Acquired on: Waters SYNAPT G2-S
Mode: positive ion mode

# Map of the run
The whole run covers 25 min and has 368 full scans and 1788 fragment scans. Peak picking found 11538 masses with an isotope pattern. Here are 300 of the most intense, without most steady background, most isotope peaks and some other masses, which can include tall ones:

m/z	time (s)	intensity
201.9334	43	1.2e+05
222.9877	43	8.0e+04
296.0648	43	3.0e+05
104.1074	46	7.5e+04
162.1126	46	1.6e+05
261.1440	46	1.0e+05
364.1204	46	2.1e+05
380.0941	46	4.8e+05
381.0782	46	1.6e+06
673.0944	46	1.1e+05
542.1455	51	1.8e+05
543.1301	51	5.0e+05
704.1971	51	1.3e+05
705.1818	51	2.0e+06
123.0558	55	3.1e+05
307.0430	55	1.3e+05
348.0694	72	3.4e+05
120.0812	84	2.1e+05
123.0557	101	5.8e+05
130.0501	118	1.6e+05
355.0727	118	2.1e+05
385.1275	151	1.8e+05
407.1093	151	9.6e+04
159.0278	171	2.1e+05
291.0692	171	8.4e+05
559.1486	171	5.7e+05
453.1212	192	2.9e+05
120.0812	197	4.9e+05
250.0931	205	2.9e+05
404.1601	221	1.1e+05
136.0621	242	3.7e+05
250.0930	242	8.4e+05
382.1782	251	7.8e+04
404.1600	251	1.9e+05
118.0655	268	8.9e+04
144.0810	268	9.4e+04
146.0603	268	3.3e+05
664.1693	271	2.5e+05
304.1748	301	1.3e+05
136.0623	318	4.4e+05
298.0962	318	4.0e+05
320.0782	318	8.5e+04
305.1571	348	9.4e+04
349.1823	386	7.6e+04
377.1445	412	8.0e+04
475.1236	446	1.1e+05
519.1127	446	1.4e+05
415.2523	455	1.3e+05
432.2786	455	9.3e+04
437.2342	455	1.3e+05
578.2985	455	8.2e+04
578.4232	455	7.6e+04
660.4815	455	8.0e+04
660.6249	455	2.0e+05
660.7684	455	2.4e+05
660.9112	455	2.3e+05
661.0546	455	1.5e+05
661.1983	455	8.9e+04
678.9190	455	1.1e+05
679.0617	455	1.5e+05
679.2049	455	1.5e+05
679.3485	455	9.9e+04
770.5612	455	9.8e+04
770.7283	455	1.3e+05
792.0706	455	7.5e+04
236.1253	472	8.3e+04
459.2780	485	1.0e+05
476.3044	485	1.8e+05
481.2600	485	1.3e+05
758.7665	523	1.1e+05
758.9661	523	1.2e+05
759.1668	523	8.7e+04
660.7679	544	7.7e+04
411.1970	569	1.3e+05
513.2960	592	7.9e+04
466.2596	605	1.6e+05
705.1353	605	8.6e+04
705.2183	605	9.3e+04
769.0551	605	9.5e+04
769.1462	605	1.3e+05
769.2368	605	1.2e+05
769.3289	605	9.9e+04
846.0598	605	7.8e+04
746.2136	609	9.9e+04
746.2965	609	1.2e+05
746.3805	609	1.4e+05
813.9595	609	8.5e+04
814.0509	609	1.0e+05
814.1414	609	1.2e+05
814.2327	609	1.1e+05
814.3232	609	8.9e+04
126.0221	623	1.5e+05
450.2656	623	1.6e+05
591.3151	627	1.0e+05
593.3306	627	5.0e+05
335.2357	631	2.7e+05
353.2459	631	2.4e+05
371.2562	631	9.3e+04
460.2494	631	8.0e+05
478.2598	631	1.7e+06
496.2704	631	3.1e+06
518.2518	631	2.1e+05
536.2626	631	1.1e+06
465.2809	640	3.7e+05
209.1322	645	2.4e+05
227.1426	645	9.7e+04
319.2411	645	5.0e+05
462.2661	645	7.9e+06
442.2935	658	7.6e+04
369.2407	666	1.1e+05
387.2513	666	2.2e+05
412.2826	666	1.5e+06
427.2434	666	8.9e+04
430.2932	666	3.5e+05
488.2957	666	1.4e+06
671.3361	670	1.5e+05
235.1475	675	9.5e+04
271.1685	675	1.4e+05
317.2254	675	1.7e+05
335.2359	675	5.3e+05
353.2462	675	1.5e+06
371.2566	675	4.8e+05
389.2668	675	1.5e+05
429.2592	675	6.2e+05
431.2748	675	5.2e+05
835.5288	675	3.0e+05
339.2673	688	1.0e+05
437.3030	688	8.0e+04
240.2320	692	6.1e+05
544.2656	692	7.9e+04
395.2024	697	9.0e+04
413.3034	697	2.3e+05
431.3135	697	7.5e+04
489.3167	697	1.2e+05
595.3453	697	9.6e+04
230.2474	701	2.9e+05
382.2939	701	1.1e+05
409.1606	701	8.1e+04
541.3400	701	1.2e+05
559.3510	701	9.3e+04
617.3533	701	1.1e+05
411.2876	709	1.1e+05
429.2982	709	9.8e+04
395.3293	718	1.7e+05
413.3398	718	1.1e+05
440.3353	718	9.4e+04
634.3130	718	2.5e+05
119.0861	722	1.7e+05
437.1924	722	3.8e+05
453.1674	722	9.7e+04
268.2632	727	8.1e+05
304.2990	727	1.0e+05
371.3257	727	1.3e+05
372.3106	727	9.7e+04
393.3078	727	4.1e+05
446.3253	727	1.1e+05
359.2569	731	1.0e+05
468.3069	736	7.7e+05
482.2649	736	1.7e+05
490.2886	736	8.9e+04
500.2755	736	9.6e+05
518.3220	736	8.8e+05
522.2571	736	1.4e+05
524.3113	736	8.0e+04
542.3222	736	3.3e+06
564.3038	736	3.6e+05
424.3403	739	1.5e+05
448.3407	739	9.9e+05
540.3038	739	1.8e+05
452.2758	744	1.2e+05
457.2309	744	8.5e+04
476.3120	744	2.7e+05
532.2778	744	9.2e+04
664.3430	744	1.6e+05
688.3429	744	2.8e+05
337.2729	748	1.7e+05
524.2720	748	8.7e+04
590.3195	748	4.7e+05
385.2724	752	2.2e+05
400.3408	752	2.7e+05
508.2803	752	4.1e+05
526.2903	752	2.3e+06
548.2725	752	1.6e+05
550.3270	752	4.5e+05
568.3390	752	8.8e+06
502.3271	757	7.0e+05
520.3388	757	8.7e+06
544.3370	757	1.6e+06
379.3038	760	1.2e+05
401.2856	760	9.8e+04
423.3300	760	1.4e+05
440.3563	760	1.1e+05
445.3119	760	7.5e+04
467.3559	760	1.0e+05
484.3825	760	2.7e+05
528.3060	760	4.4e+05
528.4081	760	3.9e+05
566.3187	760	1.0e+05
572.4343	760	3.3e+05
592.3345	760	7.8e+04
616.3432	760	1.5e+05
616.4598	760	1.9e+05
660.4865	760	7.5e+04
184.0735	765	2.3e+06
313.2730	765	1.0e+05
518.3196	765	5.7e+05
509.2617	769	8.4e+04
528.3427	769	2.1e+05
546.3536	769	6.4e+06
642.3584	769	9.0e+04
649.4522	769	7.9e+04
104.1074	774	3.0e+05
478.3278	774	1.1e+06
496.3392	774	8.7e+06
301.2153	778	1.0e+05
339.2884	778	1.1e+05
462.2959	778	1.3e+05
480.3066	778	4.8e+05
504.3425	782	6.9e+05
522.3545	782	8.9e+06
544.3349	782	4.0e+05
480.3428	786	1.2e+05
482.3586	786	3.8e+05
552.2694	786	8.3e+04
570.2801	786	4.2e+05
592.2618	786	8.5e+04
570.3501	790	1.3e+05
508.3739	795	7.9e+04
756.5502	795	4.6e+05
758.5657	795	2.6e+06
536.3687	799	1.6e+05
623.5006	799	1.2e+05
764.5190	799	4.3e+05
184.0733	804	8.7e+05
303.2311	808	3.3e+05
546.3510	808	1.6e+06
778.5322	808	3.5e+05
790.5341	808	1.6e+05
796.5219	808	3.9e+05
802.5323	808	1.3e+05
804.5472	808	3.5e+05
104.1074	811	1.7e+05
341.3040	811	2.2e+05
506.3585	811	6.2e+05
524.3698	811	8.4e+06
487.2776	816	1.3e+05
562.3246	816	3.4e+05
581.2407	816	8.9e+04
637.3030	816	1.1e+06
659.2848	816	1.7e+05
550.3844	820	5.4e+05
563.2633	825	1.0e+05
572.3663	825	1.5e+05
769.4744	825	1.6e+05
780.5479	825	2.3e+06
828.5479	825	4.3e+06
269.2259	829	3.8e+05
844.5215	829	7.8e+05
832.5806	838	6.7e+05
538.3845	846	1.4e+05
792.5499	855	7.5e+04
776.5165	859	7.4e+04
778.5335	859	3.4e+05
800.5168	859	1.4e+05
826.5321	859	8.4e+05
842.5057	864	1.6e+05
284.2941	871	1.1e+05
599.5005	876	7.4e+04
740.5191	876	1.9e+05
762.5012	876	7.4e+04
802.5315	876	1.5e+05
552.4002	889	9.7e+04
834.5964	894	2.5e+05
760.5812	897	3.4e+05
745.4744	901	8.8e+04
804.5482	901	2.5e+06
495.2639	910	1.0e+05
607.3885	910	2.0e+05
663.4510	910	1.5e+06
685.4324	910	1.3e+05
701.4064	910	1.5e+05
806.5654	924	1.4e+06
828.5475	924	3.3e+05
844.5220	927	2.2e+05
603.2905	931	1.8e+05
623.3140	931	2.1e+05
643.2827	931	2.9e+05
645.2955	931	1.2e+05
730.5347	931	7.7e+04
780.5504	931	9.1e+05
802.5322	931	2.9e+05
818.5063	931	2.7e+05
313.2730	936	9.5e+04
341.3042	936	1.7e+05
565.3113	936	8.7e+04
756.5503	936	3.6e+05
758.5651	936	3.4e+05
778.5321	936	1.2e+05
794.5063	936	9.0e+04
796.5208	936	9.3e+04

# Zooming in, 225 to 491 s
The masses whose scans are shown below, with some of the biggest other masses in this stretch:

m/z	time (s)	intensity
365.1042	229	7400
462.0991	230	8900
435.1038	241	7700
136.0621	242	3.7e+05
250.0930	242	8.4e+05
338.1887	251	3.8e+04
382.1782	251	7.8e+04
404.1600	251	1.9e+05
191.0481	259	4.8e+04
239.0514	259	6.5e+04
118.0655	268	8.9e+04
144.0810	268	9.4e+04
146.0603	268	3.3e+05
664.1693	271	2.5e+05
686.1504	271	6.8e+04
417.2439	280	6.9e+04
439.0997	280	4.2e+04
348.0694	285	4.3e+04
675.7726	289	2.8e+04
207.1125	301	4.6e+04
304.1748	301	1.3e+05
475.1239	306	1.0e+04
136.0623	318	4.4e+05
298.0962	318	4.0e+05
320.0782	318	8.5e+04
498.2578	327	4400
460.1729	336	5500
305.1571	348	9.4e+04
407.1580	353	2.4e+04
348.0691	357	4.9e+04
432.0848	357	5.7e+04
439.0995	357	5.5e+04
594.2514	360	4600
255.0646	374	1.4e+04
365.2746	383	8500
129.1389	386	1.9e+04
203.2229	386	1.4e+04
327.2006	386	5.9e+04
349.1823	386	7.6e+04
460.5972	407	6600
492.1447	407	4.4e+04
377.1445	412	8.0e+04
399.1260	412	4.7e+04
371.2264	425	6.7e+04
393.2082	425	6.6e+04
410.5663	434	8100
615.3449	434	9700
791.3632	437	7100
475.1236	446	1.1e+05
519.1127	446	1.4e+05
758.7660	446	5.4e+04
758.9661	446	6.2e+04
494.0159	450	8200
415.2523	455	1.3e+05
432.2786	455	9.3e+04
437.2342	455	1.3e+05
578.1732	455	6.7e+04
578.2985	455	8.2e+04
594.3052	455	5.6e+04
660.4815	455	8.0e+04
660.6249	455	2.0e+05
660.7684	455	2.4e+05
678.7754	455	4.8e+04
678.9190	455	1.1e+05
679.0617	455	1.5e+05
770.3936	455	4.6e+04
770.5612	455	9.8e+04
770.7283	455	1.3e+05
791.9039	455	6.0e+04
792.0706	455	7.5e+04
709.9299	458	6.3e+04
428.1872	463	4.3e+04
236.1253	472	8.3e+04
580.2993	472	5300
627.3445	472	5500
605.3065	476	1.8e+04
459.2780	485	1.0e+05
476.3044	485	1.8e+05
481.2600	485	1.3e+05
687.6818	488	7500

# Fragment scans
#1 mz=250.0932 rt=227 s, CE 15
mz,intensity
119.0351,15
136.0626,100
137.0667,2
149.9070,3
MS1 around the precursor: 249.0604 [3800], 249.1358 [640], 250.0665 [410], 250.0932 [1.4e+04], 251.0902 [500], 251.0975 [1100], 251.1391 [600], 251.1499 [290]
Best ion formula, uncertain: C10H12N5O3+. Another ion of the same compound would help confirm this. Estimated probability 0.69.
Peak assignments: 136.0626 = C5H6N5+; 119.0351 = C5H3N4+

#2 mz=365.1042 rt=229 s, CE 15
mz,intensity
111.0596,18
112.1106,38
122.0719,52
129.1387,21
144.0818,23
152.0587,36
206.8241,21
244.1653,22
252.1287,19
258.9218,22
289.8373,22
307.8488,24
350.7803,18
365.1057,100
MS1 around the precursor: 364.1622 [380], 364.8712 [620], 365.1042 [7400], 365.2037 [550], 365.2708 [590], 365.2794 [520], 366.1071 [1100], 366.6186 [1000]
Fragments with one fitting formula: 144.0818 C10H10N+, 129.1387 C7H17N2+.

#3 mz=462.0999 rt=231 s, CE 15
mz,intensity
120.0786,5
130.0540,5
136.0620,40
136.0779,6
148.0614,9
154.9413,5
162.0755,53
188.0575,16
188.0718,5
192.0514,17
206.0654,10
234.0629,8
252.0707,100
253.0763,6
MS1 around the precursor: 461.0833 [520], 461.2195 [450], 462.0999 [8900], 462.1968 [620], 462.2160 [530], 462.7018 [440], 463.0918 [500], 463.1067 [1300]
Best ion formula, uncertain: C15H21N5O10P+. Estimated probability 0.76.
Peak assignments: 234.0629 = C9H8N5O3+; 188.0718 = C11H10NO2+; 188.0575 = C8H6N5O+; 136.0620 = C5H6N5+

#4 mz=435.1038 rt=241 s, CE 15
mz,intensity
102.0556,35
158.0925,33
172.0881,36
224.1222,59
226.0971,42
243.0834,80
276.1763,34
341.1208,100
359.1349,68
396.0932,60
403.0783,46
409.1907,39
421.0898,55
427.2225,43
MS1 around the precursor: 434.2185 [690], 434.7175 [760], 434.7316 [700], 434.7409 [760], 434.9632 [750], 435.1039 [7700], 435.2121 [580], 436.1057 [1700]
C15H20N6NaO6S+; most likely C15H20N6O6S as [M+Na]+. No structure assigned. Estimated probability 0.92. Likely class: 5'-deoxyribonucleosides. Another ion of the same compound would help confirm this.
Peak assignments: 421.0898 = C14H18N6NaO6S+ loss of CH2; 359.1349 = C15H20N4NaO5+ loss of N2OS; 341.1208 = C12H17N6O6+ loss of C3H3NaS; 224.1222 = C11H18N3S+; 158.0925 = C6H12N3O2+; 102.0556 = C4H8NO2+

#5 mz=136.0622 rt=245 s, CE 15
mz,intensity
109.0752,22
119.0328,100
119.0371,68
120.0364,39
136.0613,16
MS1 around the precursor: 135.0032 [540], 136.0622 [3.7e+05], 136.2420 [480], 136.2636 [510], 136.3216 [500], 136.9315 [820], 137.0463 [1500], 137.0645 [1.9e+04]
This mass peaks at the same time as that of scan 1, which has this ion among its fragments, so it may be a piece broken off in the ion source. Without that clue: Ion formula C3H11N3OP+; adduct and structure open. May be an in-source fragment.

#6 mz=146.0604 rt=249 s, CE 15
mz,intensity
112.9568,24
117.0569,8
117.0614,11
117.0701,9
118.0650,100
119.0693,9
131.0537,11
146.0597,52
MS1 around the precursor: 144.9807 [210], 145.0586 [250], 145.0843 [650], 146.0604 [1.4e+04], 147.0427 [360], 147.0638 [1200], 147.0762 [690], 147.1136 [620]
Fragments with one fitting formula: 118.0650 C8H8N+.

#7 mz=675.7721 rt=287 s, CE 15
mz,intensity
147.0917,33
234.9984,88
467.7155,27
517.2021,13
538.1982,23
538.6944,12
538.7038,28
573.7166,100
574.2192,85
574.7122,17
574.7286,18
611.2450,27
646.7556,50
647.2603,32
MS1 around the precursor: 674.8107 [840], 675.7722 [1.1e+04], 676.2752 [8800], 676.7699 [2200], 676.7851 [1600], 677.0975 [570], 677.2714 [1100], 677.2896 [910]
Reads as multiply charged ion. Another ion of the same compound would help confirm this. Estimated probability 0.90. The spectrum may be mixed.

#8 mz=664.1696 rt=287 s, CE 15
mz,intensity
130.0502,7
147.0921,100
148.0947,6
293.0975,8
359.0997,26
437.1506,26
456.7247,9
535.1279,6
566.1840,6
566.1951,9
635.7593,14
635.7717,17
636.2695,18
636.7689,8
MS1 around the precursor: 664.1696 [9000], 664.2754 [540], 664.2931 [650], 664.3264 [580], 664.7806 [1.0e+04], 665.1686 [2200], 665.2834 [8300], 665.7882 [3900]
Fragments with one fitting formula: 147.0921 C9H11N2+, 130.0502 C5H8NO3+. The spectrum may be mixed.

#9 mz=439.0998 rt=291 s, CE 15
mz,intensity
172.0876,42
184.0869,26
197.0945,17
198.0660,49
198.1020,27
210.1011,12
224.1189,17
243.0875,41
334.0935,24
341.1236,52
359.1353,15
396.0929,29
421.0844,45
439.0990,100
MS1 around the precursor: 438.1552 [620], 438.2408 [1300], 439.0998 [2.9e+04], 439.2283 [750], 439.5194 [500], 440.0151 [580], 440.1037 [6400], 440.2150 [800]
Precursor loses HPO3 to 359.1353.

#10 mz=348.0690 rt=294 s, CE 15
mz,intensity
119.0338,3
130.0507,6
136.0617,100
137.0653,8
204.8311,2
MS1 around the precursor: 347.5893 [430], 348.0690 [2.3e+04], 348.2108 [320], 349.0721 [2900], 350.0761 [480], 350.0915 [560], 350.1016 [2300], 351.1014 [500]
[M+H]+ of C10H14N5O7P; probably adenosine 5'-monophosphate, Nc1ncnc2c1ncn2C1OC(COP(=O)(O)O)C(O)C1O or a near isomer. Estimated probability 0.82.
Peak assignments: 130.0507 = C5H8NO3+
Chance of each structure for C10H14N5O7P [M+H]+: adenosine 5'-monophosphate, Nc1ncnc2c1ncn2C1OC(COP(=O)(O)O)C(O)C1O: 0.28; 3'-AMP, Nc1ncnc2c1ncn2C1OC(CO)C(OP(=O)(O)O)C1O: 0.05; 2'-Adenylic acid, Nc1ncnc2c1ncn2C1OC(CO)C(O)C1OP(=O)(O)O: 0.04; none of these: 0.63

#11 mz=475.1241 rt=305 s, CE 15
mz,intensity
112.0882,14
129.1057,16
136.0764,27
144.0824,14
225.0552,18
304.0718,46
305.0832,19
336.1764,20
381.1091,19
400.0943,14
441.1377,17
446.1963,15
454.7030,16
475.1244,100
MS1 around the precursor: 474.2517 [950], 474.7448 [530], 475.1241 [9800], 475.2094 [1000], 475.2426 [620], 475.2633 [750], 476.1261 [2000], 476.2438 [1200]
Precursor loses H2S to 441.1377, C2H5NO2 to 400.0943. Fragments with one fitting formula: 136.0764 C8H10NO+. Often a marker: 136.0764 (tyrosine immonium); isomers are possible. The spectrum may be mixed.

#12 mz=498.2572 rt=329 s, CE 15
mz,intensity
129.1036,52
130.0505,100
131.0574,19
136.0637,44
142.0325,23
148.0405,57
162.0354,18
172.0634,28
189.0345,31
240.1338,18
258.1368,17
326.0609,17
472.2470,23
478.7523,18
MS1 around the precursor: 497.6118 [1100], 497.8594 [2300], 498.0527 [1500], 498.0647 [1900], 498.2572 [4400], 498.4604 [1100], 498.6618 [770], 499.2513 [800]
Fragments with one fitting formula: 130.0505 C5H8NO3+. The spectrum may be mixed.

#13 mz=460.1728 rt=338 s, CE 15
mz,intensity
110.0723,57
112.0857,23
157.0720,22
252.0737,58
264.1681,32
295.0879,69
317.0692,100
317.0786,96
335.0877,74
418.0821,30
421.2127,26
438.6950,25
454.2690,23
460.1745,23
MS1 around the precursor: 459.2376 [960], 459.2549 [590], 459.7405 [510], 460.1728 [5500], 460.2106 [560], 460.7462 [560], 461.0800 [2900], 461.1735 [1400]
Unknown. The spectrum may be mixed.

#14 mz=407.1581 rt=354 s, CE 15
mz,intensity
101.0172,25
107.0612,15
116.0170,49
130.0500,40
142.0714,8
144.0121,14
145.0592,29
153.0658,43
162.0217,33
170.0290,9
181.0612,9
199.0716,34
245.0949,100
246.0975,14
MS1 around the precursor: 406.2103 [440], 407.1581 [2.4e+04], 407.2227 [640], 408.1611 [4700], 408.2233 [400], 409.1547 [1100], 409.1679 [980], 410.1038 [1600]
Best ion formula, uncertain: C15H27N4O7S+. Estimated probability 0.53.
Peak assignments: 245.0949 = C10H17N2O3S+; 199.0716 = C8H11N2O4+; 181.0612 = C8H9N2O3+; 153.0658 = C7H9N2O2+; 144.0121 = C5H6NO2S+; 130.0500 = C5H8NO3+; 116.0170 = C4H6NOS+; 107.0612 = C6H7N2+; 101.0172 = C3H5N2S+

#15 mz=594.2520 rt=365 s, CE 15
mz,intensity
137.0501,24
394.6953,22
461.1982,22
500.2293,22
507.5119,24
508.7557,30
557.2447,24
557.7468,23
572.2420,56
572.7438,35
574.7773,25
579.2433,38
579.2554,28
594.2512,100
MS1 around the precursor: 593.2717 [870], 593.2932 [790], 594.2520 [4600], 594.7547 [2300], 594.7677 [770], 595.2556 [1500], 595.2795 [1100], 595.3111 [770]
Not annotated. The spectrum may be mixed.

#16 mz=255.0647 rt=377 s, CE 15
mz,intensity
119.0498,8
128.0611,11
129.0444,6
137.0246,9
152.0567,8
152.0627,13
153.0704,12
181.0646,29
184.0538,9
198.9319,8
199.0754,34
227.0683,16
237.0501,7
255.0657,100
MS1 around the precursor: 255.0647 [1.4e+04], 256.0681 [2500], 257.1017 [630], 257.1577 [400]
Ion formula C15H11O4+; adduct and structure open. This scan alone may not settle the call. Estimated probability 0.97.
Peak assignments: 255.0657 = precursor; 199.0754 = C13H11O2+ loss of C2O2; 181.0646 = C13H9O+ loss of C2H2O3; 153.0704 = C12H9+; 152.0627 = C12H8+•; 137.0246 = C7H5O3+; 119.0498 = C8H7O+
Chance of each structure for C15H10O4 [M+H]+: Daidzein, O=c1c(-c2ccc(O)cc2)coc2cc(O)ccc12: 0.25; Hispidol, O=C1C(=Cc2ccc(O)cc2)Oc2cc(O)ccc21: 0.05; 5,7-dihydroxyisoflavone, O=c1c(-c2ccccc2)coc2cc(O)cc(O)c12: 0.04; none of these: 0.66

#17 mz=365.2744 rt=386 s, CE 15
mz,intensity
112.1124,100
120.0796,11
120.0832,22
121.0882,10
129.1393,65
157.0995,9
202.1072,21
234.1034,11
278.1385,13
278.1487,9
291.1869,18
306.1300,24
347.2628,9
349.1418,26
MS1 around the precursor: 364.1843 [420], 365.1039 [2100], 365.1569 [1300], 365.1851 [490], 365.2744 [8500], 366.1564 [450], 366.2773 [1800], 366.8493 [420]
Fragments with one fitting formula: 129.1393 C7H17N2+, 112.1124 C7H14N+. The spectrum may be mixed.

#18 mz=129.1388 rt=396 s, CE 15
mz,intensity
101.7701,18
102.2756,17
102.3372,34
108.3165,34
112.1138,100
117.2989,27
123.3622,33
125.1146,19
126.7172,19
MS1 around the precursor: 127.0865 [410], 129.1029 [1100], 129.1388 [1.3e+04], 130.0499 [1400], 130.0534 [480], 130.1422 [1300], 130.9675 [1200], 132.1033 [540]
Best ion formula, uncertain: C7H17N2+. May be an in-source fragment. Some main peaks are unassigned, so the spectrum may be mixed.

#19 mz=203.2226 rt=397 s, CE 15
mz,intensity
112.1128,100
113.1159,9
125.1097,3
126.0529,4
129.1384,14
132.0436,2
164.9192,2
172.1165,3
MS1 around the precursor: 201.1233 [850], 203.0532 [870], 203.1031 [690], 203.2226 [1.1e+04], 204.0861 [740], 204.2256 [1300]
Best ion formula, uncertain: C10H27N4+. Some main peaks are unassigned, so the spectrum may be mixed.

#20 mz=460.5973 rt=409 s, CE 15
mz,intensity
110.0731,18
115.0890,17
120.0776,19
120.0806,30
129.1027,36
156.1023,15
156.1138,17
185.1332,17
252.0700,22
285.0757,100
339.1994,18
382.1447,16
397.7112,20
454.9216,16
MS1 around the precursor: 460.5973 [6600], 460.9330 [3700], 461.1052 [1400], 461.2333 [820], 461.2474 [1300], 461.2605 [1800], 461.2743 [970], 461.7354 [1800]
Fragments with one fitting formula: 156.1023 C8H14NO2+, 129.1027 C6H13N2O+, 120.0806 C8H10N+. Often a marker: 120.0806 (phenylalanine immonium); isomers are possible. The spectrum may be mixed.

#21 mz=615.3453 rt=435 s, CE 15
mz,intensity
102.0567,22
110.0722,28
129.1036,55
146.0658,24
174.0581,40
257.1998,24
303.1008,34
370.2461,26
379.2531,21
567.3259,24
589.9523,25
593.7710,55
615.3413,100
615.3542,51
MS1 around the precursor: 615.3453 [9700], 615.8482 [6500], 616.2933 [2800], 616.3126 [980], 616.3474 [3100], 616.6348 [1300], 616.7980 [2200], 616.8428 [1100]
No confident match or formula. The spectrum may be mixed.

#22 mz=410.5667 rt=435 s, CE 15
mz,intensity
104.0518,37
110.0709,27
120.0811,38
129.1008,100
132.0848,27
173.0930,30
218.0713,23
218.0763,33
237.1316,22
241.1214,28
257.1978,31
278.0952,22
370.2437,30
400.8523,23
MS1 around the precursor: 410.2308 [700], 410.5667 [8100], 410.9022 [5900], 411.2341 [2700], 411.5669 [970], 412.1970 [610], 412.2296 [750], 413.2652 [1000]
Fragments with one fitting formula: 120.0811 C8H10N+, 110.0709 C5H8N3+. Often a marker: 120.0811 (phenylalanine immonium), 110.0709 (histidine immonium); isomers are possible. The spectrum may be mixed.

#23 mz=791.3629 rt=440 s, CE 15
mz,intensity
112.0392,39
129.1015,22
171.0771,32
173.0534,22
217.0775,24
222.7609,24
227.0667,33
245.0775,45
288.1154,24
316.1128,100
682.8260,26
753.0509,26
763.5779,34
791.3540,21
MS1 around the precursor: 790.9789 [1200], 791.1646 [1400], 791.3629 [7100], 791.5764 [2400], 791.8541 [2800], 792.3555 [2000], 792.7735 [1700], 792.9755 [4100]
Fragments with one fitting formula: 171.0771 C7H11N2O3+, 112.0392 C5H6NO2+. The spectrum may be mixed.

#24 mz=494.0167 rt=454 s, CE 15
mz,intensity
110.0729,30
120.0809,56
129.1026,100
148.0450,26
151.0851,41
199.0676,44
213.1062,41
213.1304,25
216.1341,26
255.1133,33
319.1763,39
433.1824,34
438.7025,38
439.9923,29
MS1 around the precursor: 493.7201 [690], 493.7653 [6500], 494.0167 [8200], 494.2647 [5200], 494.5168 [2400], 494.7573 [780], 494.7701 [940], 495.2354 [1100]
Fragments with one fitting formula: 129.1026 C6H13N2O+, 120.0809 C8H10N+. Often a marker: 120.0809 (phenylalanine immonium); isomers are possible. The spectrum may be mixed.

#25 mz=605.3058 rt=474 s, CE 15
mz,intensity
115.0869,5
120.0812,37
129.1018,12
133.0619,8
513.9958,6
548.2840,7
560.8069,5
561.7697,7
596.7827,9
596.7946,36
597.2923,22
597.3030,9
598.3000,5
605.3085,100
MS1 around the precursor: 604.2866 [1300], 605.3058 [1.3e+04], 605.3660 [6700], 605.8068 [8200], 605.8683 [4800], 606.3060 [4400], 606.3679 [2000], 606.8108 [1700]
Reads as multiply charged ion. Another ion of the same compound would help confirm this. Estimated probability 0.90. The spectrum may be mixed.

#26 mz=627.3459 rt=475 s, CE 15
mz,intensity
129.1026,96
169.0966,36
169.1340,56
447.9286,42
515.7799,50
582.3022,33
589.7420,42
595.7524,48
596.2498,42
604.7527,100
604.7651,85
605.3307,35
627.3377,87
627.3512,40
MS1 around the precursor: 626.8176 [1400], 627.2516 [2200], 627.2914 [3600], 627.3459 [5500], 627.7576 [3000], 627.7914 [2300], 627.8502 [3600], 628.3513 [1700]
Fragments with one fitting formula: 169.1340 C9H17N2O+, 129.1026 C6H13N2O+. The spectrum may be mixed.

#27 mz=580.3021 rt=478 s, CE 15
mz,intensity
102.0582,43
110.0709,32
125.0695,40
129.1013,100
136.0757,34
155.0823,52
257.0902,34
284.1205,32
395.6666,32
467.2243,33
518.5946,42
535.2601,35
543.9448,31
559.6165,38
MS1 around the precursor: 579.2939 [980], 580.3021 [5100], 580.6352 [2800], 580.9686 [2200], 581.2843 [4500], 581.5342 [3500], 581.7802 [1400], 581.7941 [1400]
Fragments with one fitting formula: 110.0709 C5H8N3+. Often a marker: 110.0709 (histidine immonium); isomers are possible. The spectrum may be mixed.

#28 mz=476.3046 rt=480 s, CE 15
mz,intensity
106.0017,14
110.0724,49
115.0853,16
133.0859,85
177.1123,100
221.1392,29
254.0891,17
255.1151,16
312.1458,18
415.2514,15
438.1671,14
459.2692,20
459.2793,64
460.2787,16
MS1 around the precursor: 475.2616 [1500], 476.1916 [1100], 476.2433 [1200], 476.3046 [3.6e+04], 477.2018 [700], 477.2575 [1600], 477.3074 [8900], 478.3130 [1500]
[M+NH4]+ of C20H42O11; best candidate, uncertain: decaethylene glycol, OCCOCCOCCOCCOCCOCCOCCOCCOCCOCCO.

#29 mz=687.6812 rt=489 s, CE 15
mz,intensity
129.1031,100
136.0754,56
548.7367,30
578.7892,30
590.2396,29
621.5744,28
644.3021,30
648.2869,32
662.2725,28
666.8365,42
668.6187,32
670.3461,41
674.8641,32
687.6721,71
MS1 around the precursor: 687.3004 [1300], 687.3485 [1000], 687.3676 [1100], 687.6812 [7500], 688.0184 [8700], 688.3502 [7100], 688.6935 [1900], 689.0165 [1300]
Fragments with one fitting formula: 129.1031 C6H13N2O+. The spectrum may be mixed.

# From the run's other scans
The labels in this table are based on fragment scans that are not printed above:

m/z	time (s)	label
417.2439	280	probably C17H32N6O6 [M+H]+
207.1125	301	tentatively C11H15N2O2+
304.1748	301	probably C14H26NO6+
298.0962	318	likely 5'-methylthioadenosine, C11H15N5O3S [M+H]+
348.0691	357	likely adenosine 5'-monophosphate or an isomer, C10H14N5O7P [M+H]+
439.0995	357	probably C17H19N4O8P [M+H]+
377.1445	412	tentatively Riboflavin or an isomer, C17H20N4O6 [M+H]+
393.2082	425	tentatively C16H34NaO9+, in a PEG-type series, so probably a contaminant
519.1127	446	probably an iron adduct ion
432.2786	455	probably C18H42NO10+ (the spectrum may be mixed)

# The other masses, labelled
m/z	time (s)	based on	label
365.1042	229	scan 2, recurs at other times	unknown (perhaps background, or a peak's tail)
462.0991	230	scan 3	tentatively C15H21N5O10P+
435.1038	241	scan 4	probably C15H20N6O6S [M+Na]+
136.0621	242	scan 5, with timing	C3H11N3OP+, probably an in-source fragment of the molecule that gives 250.0930 (tentatively C10H12N5O3+)
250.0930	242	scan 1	tentatively C10H12N5O3+
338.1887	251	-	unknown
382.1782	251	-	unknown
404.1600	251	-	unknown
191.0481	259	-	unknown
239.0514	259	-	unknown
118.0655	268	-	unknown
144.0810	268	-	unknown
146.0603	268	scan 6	unknown
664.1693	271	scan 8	unknown
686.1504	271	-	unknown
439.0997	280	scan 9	unknown
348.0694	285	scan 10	likely adenosine 5'-monophosphate or an isomer, C10H14N5O7P [M+H]+
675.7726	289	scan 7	probably a multiply charged ion
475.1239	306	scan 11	unknown
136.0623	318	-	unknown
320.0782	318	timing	probably [M+Na]+ of the molecule that gives 298.0962 (likely 5'-methylthioadenosine)
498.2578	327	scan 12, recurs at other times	unknown (perhaps background, or a peak's tail)
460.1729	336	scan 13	unknown
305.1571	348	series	likely an ethoxylated polymer, one of a series 44.026 Da apart in neutral mass
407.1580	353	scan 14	tentatively C15H27N4O7S+
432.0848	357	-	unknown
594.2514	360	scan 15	unknown
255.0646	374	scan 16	probably C15H11O4+
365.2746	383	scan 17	unknown
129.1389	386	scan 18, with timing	C7H17N2+, probably an in-source fragment of the molecule that gives 203.2229 (tentatively C10H27N4+)
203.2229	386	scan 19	tentatively C10H27N4+ (the spectrum may be mixed)
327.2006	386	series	likely an ethoxylated polymer, one of a series 44.026 Da apart in neutral mass
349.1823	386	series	likely an ethoxylated polymer, one of a series 44.026 Da apart in neutral mass
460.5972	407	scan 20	unknown
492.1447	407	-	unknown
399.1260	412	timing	probably [M+Na]+ of the molecule that gives 377.1445 (tentatively Riboflavin or an isomer)
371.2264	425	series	likely an ethoxylated polymer, one of a series 44.026 Da apart in neutral mass
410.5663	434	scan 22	unknown
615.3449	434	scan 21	unknown
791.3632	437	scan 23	unknown
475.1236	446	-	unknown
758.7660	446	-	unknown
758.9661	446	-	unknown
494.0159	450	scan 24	unknown
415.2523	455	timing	probably [M+H]+ of the molecule that gives 432.2786 (C18H38O10)
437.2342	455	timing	probably [M+Na]+ of the molecule that gives 432.2786 (C18H38O10)
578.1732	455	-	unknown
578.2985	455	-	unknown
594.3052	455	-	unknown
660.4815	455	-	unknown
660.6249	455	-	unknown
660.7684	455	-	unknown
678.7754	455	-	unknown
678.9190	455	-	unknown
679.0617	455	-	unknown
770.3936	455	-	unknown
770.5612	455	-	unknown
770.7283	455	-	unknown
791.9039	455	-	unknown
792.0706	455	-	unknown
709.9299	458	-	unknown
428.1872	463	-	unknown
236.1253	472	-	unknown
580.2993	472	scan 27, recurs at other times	unknown (perhaps background, or a peak's tail)
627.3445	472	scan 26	unknown
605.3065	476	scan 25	probably a multiply charged ion
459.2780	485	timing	probably [M+H]+ of the molecule that gives 476.3044 (tentatively decaethylene glycol), usually a lab contaminant
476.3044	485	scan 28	tentatively decaethylene glycol, C20H42O11 [M+NH4]+, usually a lab contaminant
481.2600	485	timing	probably [M+Na]+ of the molecule that gives 476.3044 (tentatively decaethylene glycol), usually a lab contaminant
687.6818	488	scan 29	unknown

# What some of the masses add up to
- At 318 s, 2 masses probably come from one molecule, likely 5'-methylthioadenosine (C11H15N5O3S): 298.0962 [M+H]+ and 320.0782 [M+Na]+.
- At 412 s, 2 masses probably come from one molecule, tentatively Riboflavin or an isomer (C17H20N4O6): 377.1445 [M+H]+ and 399.1260 [M+Na]+.
- At 455 s, 3 masses probably come from one molecule, C18H38O10: 432.2786 [M+NH4]+, 415.2523 [M+H]+ and 437.2342 [M+Na]+.
- At 485 s, 3 masses probably come from one molecule, tentatively decaethylene glycol (C20H42O11), usually a lab contaminant: 476.3044 [M+NH4]+, 459.2780 [M+H]+ and 481.2600 [M+Na]+.